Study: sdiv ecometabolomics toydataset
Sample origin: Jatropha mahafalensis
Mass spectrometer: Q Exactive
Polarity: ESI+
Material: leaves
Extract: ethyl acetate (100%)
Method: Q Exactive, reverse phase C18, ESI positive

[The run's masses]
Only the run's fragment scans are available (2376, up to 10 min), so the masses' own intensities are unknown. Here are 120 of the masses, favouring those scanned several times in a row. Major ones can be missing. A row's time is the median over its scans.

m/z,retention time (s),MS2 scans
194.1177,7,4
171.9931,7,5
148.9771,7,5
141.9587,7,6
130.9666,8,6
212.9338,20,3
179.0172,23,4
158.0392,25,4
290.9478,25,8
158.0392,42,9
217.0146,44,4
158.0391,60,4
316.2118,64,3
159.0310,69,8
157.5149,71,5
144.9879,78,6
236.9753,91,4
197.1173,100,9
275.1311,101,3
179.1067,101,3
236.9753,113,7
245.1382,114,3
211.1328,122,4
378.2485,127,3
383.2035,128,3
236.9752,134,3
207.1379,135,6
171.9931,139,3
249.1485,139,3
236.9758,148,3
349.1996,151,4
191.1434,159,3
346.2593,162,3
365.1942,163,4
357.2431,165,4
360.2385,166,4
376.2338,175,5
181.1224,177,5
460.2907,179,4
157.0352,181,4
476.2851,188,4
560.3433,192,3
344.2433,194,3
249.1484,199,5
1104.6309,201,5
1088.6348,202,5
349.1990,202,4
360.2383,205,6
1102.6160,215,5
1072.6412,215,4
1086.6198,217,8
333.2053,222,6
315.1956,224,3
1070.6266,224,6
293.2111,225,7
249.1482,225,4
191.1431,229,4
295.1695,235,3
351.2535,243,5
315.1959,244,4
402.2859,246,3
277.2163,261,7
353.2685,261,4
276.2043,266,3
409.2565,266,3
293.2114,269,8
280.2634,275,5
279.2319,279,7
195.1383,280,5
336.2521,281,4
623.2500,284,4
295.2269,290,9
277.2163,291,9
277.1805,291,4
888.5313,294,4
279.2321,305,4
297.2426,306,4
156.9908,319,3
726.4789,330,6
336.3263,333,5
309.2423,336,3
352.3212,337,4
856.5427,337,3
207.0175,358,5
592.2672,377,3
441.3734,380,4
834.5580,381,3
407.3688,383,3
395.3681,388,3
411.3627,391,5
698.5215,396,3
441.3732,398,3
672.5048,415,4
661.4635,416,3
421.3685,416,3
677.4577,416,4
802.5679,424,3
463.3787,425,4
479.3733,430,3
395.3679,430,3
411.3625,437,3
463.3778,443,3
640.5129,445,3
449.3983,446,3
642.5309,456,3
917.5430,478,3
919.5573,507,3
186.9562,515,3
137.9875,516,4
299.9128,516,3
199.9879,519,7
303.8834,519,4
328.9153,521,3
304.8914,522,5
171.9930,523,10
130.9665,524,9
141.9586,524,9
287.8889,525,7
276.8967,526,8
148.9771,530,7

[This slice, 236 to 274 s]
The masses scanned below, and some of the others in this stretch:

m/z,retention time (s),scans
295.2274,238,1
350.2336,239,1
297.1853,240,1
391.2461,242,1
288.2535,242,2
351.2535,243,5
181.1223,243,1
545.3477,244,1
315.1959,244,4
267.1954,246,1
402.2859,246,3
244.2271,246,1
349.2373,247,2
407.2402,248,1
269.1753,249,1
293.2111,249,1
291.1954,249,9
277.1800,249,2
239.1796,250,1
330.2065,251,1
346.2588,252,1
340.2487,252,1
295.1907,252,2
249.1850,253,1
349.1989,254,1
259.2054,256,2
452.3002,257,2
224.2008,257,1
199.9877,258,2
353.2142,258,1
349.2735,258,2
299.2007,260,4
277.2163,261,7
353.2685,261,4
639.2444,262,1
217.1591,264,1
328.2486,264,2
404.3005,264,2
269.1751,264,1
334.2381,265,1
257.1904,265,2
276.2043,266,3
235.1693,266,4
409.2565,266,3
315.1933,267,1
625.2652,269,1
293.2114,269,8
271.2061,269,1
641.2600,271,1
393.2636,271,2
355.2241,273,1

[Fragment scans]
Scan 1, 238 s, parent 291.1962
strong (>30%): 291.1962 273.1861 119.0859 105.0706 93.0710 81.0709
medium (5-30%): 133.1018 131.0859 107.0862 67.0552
Composition C18H27O3+; not identified further. (p = 1.00).
Fragment ions: 67.0552 C5H7+; 81.0709 C6H9+; 93.0710 C7H9+; 105.0706 C8H9+; 107.0862 C8H11+; 119.0859 C9H11+; 131.0859 C10H11+; 273.1861 C18H25O2+ (loss of H2O); 291.1962 C18H27O3+ (precursor)

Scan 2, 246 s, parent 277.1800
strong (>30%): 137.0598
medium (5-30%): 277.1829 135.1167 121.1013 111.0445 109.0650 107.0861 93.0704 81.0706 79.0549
Composition C17H25O3+; not identified further. (p = 1.00).
Fragment ions: 79.0549 C6H7+; 81.0706 C6H9+; 93.0704 C7H9+; 107.0861 C8H11+; 109.0650 C7H9O+; 111.0445 C6H7O2+; 135.1167 C10H15+; 137.0598 C8H9O2+; 277.1829 C17H25O3+ (precursor)

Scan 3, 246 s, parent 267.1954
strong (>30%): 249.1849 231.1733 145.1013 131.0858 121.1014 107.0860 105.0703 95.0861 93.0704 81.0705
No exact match. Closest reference: FA 18:2;O3 ([M+H-2H2O]+ 293.2111), shifted by -26.0157 (-C2H2). That gives C16H27O3+. The formula is firmer than the structure.
Fragment ions: 81.0705 C6H9+; 93.0704 C7H9+; 95.0861 C7H11+; 105.0703 C8H9+; 107.0860 C8H11+; 131.0858 C10H11+; 145.1013 C11H13+; 249.1849 C16H25O2+ (loss of H2O)

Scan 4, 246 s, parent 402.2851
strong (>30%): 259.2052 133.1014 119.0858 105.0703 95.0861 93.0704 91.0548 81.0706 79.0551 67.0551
Ion C21H40NO6+, likely [M+NH4]+ of C21H36O6; structure open. (p = 0.98).
Fragment ions: 67.0551 C5H7+; 79.0551 C6H7+; 81.0706 C6H9+; 91.0548 C7H7+; 93.0704 C7H9+; 95.0861 C7H11+; 105.0703 C8H9+; 119.0858 C9H11+; 259.2052 C18H27O+

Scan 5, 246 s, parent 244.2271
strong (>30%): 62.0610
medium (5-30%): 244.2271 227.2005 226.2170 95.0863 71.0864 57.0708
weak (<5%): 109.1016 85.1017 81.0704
C14H29NO2, seen as [M+H]+. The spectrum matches N-lauroylethanolamine, CCCCCCCCCCCC(=O)NCCO (MSI level 2). Branching and double-bond position are not determined by this spectrum.
Fragment ions: 57.0708 C4H9+; 62.0610 C2H8NO+; 71.0864 C5H11+; 81.0704 C6H9+; 95.0863 C7H11+; 109.1016 C8H13+; 226.2170 C14H28NO+ (loss of H2O); 227.2005 C14H27O2+ (loss of NH3); 244.2271 C14H30NO2+ (precursor)

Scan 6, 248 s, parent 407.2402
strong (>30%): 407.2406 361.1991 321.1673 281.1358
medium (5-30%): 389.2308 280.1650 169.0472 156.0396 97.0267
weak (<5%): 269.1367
Elutes with scan 4, and together they fit one molecule, C21H36O6, as [M+NH4]+ there and [M+Na]+ here. The ion is then C21H36NaO6+.
Fragment ions: 97.0267 C3H6NaO2+; 169.0472 C6H10NaO4+; 269.1367 C12H22NaO5+; 281.1358 C13H22NaO5+; 321.1673 C16H26NaO5+ (loss of C5H10O); 361.1991 C19H30NaO5+ (loss of C2H6O); 389.2308 C21H34NaO5+ (loss of H2O); 407.2406 C21H36NaO6+ (precursor)

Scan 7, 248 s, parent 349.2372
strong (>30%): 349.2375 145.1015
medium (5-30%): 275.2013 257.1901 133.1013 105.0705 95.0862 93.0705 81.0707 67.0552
Comes out with scan 4, and together they fit one molecule, C21H36O6, as [M+NH4]+ there and [M+H-2H2O]+ here. The ion is then C21H33O4+.
Fragment ions: 67.0552 C5H7+; 81.0707 C6H9+; 93.0705 C7H9+; 95.0862 C7H11+; 105.0705 C8H9+; 145.1015 C11H13+; 257.1901 C18H25O+ (loss of C3H8O3); 275.2013 C18H27O2+ (loss of C3H6O2); 349.2375 C21H33O4+ (precursor)

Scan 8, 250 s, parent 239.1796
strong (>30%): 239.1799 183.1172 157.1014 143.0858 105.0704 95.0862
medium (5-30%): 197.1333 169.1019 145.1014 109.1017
Composition C18H23+; not identified further. (p = 1.00).
Fragment ions: 95.0862 C7H11+; 105.0704 C8H9+; 109.1017 C8H13+; 143.0858 C11H11+ (loss of C7H12); 145.1014 C11H13+ (loss of C7H10); 157.1014 C12H13+ (loss of C6H10); 169.1019 C13H13+ (loss of C5H10); 183.1172 C14H15+ (loss of C4H8); 197.1333 C15H17+ (loss of C3H6); 239.1799 C18H23+ (precursor)

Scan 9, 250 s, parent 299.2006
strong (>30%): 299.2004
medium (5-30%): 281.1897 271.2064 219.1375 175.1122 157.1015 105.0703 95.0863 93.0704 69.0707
Composition C20H27O2+; not identified further. (p = 1.00).
Fragment ions: 69.0707 C5H9+; 93.0704 C7H9+; 95.0863 C7H11+; 105.0703 C8H9+; 157.1015 C12H13+; 175.1122 C12H15O+; 271.2064 C19H27O+ (loss of CO); 281.1897 C20H25O+ (loss of H2O); 299.2004 C20H27O2+ (precursor)
Possible structures for C20H28O3 [M+H-H2O]+ (probability): hydroxyretinoate, CC(C=CC1=C(C)C(O)CCC1(C)C)=CC=CC(C)=CC(=O)O, p=13%; not listed, p=87%

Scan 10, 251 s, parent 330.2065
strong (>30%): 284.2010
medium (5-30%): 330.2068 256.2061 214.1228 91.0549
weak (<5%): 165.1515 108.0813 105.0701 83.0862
Ion C20H28NO3+, likely [M+H]+ of C20H27NO3; structure open. (p = 0.74).
Fragment ions: 91.0549 C7H7+; 108.0813 C7H10N+; 214.1228 C14H16NO+; 256.2061 C18H26N+ (loss of C2H2O3); 284.2010 C19H26NO+ (loss of CH2O2); 330.2068 C20H28NO3+ (precursor)

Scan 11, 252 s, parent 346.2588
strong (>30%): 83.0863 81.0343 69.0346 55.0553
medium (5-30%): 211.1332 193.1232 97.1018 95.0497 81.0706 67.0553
Ion C18H36NO5+, likely [M+NH4]+ of C18H32O5; structure open. (p = 0.86).
Fragment ions: 55.0553 C4H7+; 67.0553 C5H7+; 69.0346 C4H5O+; 81.0343 C5H5O+; 81.0706 C6H9+; 83.0863 C6H11+; 95.0497 C6H7O+; 97.1018 C7H13+

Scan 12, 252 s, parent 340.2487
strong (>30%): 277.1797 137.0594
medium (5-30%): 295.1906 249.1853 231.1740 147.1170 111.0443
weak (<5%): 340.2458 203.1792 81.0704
Ion formula probably C19H34NO4+. (p = 0.50).
Fragment ions: 81.0704 C6H9+; 111.0443 C6H7O2+; 137.0594 C8H9O2+; 147.1170 C11H15+; 203.1792 C15H23+; 231.1740 C16H23O+; 249.1853 C16H25O2+ (loss of C3H9NO2); 277.1797 C17H25O3+; 295.1906 C17H27O4+ (loss of C2H7N); 340.2458 C19H34NO4+ (precursor)

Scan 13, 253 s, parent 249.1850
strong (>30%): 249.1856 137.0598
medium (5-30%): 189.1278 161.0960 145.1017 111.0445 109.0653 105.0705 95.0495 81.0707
Composition C16H25O2+; not identified further. (p = 0.99).
Fragment ions: 81.0707 C6H9+; 95.0495 C6H7O+; 105.0705 C8H9+; 109.0653 C7H9O+; 111.0445 C6H7O2+; 137.0598 C8H9O2+; 145.1017 C11H13+; 161.0960 C11H13O+ (loss of C5H12O); 189.1278 C13H17O+ (loss of C3H8O); 249.1856 C16H25O2+ (precursor)

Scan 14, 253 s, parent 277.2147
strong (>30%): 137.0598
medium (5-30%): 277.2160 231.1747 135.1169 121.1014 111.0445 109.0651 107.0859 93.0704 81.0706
Composition C18H29O2+; not identified further. (p = 1.00).
Fragment ions: 81.0706 C6H9+; 93.0704 C7H9+; 107.0859 C8H11+; 109.0651 C7H9O+; 111.0445 C6H7O2+; 135.1169 C10H15+; 137.0598 C8H9O2+; 231.1747 C16H23O+ (loss of C2H6O); 277.2160 C18H29O2+ (precursor)

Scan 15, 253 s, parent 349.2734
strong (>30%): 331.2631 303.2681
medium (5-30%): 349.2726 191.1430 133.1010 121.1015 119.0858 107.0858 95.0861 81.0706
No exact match. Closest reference: FA 18:3 ([M+H-H2O]+ 261.2213), shifted by +88.0524 (+C4H8O2). Ion formula C22H37O3+. The formula is firmer than the structure.
Fragment ions: 81.0706 C6H9+; 95.0861 C7H11+; 107.0858 C8H11+; 119.0858 C9H11+; 331.2631 C22H35O2+ (loss of H2O); 349.2726 C22H37O3+ (precursor)

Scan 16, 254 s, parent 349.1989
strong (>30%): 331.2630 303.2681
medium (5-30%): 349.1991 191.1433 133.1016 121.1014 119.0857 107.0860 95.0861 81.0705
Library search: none. Formula: undetermined. Low-mass fragments fit 119.0857 C9H11+, 107.0860 C8H11+, 95.0861 C7H11+, 81.0705 C6H9+.

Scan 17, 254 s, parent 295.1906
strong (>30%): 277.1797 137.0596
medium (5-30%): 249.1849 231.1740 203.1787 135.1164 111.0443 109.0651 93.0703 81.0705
Composition C17H27O4+; not identified further. (p = 0.99).
Fragment ions: 81.0705 C6H9+; 93.0703 C7H9+; 109.0651 C7H9O+; 111.0443 C6H7O2+; 135.1164 C10H15+; 137.0596 C8H9O2+; 231.1740 C16H23O+ (loss of CH2O2 + H2O); 249.1849 C16H25O2+ (loss of CH2O2); 277.1797 C17H25O3+ (loss of H2O)

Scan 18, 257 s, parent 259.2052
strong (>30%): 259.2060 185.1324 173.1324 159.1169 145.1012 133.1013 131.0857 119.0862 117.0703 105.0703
Composition C18H27O+; not identified further. (p = 1.00).
Fragment ions: 105.0703 C8H9+; 117.0703 C9H9+; 119.0862 C9H11+; 131.0857 C10H11+; 145.1012 C11H13+; 159.1169 C12H15+; 173.1324 C13H17+ (loss of C5H10O); 185.1324 C14H17+ (loss of C4H10O); 259.2060 C18H27O+ (precursor)

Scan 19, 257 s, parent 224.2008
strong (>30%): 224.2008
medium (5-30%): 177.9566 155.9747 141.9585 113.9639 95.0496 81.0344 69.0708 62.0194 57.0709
Ion C14H26NO+, likely [M+H]+ of C14H25NO; structure open.

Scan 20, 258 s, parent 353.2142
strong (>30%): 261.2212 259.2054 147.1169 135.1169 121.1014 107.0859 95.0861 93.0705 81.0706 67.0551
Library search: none. Formula candidates: C20H33O3S+, score 0.73. If C20H33O3S+: fragments: 261.2212 C18H29O+, 259.2054 C18H27O+, 147.1169 C11H15+, 135.1169 C10H15+, 107.0859 C8H11+, 95.0861 C7H11+, 93.0705 C7H9+, 81.0706 C6H9+, 67.0551 C5H7+.

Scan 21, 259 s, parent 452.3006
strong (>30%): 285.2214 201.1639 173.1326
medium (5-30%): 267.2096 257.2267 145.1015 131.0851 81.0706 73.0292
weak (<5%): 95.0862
Ion formula probably C25H42NO6+. (p = 0.76).
Fragment ions: 73.0292 C3H5O2+; 81.0706 C6H9+; 95.0862 C7H11+; 131.0851 C10H11+; 145.1015 C11H13+; 173.1326 C13H17+; 201.1639 C15H21+; 257.2267 C19H29+; 285.2214 C20H29O+

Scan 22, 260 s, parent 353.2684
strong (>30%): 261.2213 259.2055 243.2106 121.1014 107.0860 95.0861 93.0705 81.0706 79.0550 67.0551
Composition C21H37O4+; not identified further. (p = 1.00).
Fragment ions: 67.0551 C5H7+; 79.0550 C6H7+; 81.0706 C6H9+; 93.0705 C7H9+; 95.0861 C7H11+; 107.0860 C8H11+; 243.2106 C18H27+; 259.2055 C18H27O+; 261.2213 C18H29O+ (loss of C3H8O3)

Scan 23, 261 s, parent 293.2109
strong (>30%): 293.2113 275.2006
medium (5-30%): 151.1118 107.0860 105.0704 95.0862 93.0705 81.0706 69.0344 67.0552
Composition C18H29O3+; not identified further. (p = 1.00).
Fragment ions: 67.0552 C5H7+; 69.0344 C4H5O+; 81.0706 C6H9+; 93.0705 C7H9+; 95.0862 C7H11+; 105.0704 C8H9+; 107.0860 C8H11+; 151.1118 C10H15O+; 275.2006 C18H27O2+ (loss of H2O); 293.2113 C18H29O3+ (precursor)

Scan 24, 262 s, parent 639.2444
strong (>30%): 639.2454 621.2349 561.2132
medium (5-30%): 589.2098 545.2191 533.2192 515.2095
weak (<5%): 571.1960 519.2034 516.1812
Ion C35H35N4O8+, likely [M+H]+ of C35H34N4O8; structure open. (p = 0.94).
Fragment ions: 589.2098 C34H29N4O6+; 621.2349 C35H33N4O7+ (loss of H2O); 639.2454 C35H35N4O8+ (precursor)

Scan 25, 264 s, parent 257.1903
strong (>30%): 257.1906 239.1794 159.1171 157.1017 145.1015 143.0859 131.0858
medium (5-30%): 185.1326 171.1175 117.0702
Composition C18H25O+; not identified further. (p = 1.00).
Fragment ions: 117.0702 C9H9+; 131.0858 C10H11+; 143.0859 C11H11+; 145.1015 C11H13+; 157.1017 C12H13+; 159.1171 C12H15+ (loss of C6H10O); 171.1175 C13H15+ (loss of C5H10O); 185.1326 C14H17+ (loss of C4H8O); 239.1794 C18H23+ (loss of H2O); 257.1906 C18H25O+ (precursor)

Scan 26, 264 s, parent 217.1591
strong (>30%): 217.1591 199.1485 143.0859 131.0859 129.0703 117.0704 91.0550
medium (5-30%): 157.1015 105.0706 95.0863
Composition C15H21O+; not identified further. (p = 1.00).
Fragment ions: 91.0550 C7H7+; 95.0863 C7H11+; 105.0706 C8H9+; 117.0704 C9H9+; 129.0703 C10H9+ (loss of C5H12O); 131.0859 C10H11+ (loss of C5H10O); 143.0859 C11H11+ (loss of C4H10O); 157.1015 C12H13+ (loss of C3H8O); 199.1485 C15H19+ (loss of H2O); 217.1591 C15H21O+ (precursor)

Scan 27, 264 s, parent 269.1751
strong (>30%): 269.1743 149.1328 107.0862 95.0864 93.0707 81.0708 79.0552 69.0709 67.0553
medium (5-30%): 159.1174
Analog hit: Dodecanedioic acid | O=C(O)CCCCCCCCCCC(=O)O | [M+H-H2O]+ | delta +56.0262 | +C3H4O. Ion formula C15H25O4+. Treat the relationship as a lead only.
Fragment ions: 67.0553 C5H7+; 69.0709 C5H9+; 79.0552 C6H7+; 81.0708 C6H9+; 93.0707 C7H9+; 95.0864 C7H11+; 107.0862 C8H11+; 149.1328 C11H17+; 159.1174 C12H15+; 269.1743 C15H25O4+ (precursor)

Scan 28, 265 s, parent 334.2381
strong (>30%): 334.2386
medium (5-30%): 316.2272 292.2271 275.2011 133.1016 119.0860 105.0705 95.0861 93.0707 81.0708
Composition C20H32NO3+; not identified further. (p = 1.00).
Fragment ions: 81.0708 C6H9+; 93.0707 C7H9+; 95.0861 C7H11+; 105.0705 C8H9+; 119.0860 C9H11+; 275.2011 C18H27O2+ (loss of C2H5NO); 292.2271 C18H30NO2+ (loss of C2H2O); 316.2272 C20H30NO2+ (loss of H2O); 334.2386 C20H32NO3+ (precursor)

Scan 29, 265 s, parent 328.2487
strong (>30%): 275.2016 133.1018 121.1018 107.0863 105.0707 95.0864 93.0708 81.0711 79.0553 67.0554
Ion C18H34NO4+, likely [M+NH4]+ of C18H30O4; structure open. (p = 0.95).
Fragment ions: 67.0554 C5H7+; 79.0553 C6H7+; 81.0711 C6H9+; 93.0708 C7H9+; 95.0864 C7H11+; 105.0707 C8H9+; 107.0863 C8H11+; 275.2016 C18H27O2+ (loss of 2 H2O + NH3)

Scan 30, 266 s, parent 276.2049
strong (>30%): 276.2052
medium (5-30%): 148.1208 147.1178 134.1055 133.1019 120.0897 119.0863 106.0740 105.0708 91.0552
Ion formula probably C18H27O2+. The selected precursor is its M+1 isotope peak. (p = 0.87)

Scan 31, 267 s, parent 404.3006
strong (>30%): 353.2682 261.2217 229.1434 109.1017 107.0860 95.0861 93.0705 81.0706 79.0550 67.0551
Ion C21H42NO6+, likely [M+NH4]+ of C21H38O6; structure open. (p = 0.99).
Fragment ions: 67.0551 C5H7+; 79.0550 C6H7+; 81.0706 C6H9+; 93.0705 C7H9+; 95.0861 C7H11+; 107.0860 C8H11+; 109.1017 C8H13+; 229.1434 C12H21O4+; 261.2217 C18H29O+

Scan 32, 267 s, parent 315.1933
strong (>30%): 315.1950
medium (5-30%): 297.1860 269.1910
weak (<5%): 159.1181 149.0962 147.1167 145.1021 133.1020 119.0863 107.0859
Composition C18H28NaO3+; not identified further. This ion alone may not settle the call. (p = 0.98).
Fragment ions: 107.0859 C8H11+; 119.0863 C9H11+; 145.1021 C11H13+; 147.1167 C11H15+; 149.0962 C10H13O+; 159.1181 C12H15+; 315.1950 C18H28NaO3+ (precursor)

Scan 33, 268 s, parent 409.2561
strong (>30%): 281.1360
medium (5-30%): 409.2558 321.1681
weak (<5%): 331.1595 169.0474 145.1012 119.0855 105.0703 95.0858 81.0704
Elutes with scan 31, and the two masses fit one molecule, C21H38O6, as [M+NH4]+ there and [M+Na]+ here. The ion is then C21H38NaO6+.
Fragment ions: 119.0855 C9H11+; 281.1360 C13H22NaO5+; 321.1681 C16H26NaO5+ (loss of C5H12O); 409.2558 C21H38NaO6+ (precursor)

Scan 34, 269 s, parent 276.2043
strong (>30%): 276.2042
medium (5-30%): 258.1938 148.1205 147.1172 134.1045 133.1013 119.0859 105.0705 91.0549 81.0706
Composition C18H27O2+; not identified further. The selected precursor is its M+1 isotope peak. (p = 0.94)

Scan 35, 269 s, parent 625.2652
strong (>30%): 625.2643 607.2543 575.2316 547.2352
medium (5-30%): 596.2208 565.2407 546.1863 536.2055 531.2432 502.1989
Ion C35H37N4O7+, likely [M+H]+ of C35H36N4O7; structure open. This scan alone may not settle the call. (p = 0.82).
Fragment ions: 502.1989 C28H28N3O6+; 531.2432 C33H31N4O3+ (loss of C2H6O4); 536.2055 C31H28N4O5+•; 547.2352 C33H31N4O4+ (loss of C2H6O3); 575.2316 C34H31N4O5+; 607.2543 C35H35N4O6+ (loss of H2O); 625.2643 C35H37N4O7+ (precursor)
Possible structures for C35H36N4O7 [M+H]+ (probability): CC1=C(CCC(=O)O)C2=CC3=NC(=CC4=NC(=CC5=NC(=CC1=N2)C(CCC(=O)O)=C5C)C(C(C)O)=C4C)C(C)=C3CCC(=O)O (in silico), p=10%; not listed, p=90%

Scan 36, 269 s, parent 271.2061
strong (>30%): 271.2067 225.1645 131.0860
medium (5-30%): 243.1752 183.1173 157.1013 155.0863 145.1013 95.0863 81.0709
Composition C19H27O+; not identified further. (p = 1.00).
Fragment ions: 81.0709 C6H9+; 95.0863 C7H11+; 131.0860 C10H11+; 145.1013 C11H13+; 155.0863 C12H11+; 157.1013 C12H13+; 183.1173 C14H15+ (loss of C5H12O); 225.1645 C17H21+ (loss of C2H6O); 243.1752 C17H23O+ (loss of C2H4); 271.2067 C19H27O+ (precursor)

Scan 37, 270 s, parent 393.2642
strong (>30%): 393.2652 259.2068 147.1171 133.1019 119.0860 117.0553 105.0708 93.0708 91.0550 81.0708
Ion formula probably C23H37O5+.
Fragment ions: 81.0708 C6H9+; 91.0550 C7H7+; 93.0708 C7H9+; 105.0708 C8H9+; 117.0553 C5H9O3+; 119.0860 C9H11+; 147.1171 C11H15+; 259.2068 C18H27O+; 393.2652 C23H37O5+ (precursor)

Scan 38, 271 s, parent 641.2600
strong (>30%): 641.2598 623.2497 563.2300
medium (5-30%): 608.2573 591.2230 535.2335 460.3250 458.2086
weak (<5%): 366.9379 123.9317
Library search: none. Formula: undetermined. Losses from the precursor: H2O to 623.2497.

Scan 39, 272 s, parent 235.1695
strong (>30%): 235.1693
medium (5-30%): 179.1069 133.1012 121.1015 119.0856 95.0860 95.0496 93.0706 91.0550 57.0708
Ion C15H23O2+, likely [M+H]+ of C15H22O2; structure open. (p = 0.89).
Fragment ions: 57.0708 C4H9+; 91.0550 C7H7+; 93.0706 C7H9+; 95.0496 C6H7O+; 95.0860 C7H11+; 119.0856 C9H11+; 179.1069 C11H15O2+ (loss of C4H8); 235.1693 C15H23O2+ (precursor)
Possible structures for C15H22O2 [M+H]+ (probability): 3,5-Ditert-butyl-4-hydroxybenzaldehyde, CC(C)(C)c1cc(C=O)cc(C(C)(C)C)c1O, p=36%; not listed, p=64%

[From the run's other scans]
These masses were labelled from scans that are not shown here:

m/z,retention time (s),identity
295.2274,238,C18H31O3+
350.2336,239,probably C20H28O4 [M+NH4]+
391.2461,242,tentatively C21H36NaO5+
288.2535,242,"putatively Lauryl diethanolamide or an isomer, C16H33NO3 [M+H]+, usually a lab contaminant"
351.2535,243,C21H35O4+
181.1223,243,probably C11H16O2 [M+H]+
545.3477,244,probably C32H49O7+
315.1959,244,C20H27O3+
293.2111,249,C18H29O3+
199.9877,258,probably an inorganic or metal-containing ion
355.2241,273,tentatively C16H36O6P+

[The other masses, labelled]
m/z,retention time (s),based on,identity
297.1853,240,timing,probably [M+H-2H2O]+ of the molecule that gives 350.2336 (C20H28O4)
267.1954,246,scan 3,C16H27O3+
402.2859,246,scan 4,probably C21H36O6 [M+NH4]+
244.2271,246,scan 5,"putatively N-lauroylethanolamine or an isomer, C14H29NO2 [M+H]+"
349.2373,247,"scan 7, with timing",probably [M+H-2H2O]+ of the molecule that gives 402.2859 (C21H36O6)
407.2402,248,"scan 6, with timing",probably [M+Na]+ of the molecule that gives 402.2859 (C21H36O6)
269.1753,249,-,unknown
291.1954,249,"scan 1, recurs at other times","C18H27O3+ (perhaps background, or a peak's tail)"
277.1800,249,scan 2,C17H25O3+
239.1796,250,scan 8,C18H23+
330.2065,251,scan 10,probably C20H27NO3 [M+H]+
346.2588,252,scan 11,probably C18H32O5 [M+NH4]+
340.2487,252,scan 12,tentatively C19H34NO4+
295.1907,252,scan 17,C17H27O4+
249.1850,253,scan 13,C16H25O2+
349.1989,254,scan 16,unknown
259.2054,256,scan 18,C18H27O+
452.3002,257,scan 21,tentatively C25H42NO6+
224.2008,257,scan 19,probably C14H25NO [M+H]+
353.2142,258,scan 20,unknown
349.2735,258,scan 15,C22H37O3+
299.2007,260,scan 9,C20H27O2+
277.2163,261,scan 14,C18H29O2+
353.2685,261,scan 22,C21H37O4+
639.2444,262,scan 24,probably C35H34N4O8 [M+H]+
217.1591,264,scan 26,C15H21O+
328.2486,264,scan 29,probably C18H30O4 [M+NH4]+
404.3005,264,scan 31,probably C21H38O6 [M+NH4]+
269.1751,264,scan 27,C15H25O4+
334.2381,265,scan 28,C20H32NO3+
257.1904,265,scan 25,C18H25O+
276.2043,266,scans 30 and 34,perhaps an isotope peak of C18H27O2+
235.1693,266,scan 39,probably C15H22O2 [M+H]+
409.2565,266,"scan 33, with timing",probably [M+Na]+ of the molecule that gives 404.3005 (C21H38O6)
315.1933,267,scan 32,probably C18H28NaO3+
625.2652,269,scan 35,probably C35H36N4O7 [M+H]+
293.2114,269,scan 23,C18H29O3+
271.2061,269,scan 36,C19H27O+
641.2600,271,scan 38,unknown
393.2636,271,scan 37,tentatively C23H37O5+

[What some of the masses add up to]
- At 239 s, 2 masses probably come from one molecule, C20H28O4: 350.2336 [M+NH4]+ and 297.1853 [M+H-2H2O]+.
- At 246 s, 3 masses probably come from one molecule, C21H36O6: 402.2859 [M+NH4]+, 407.2402 [M+Na]+ and 349.2373 [M+H-2H2O]+.
- At 264 s, 2 masses probably come from one molecule, C21H38O6: 404.3005 [M+NH4]+ and 409.2565 [M+Na]+.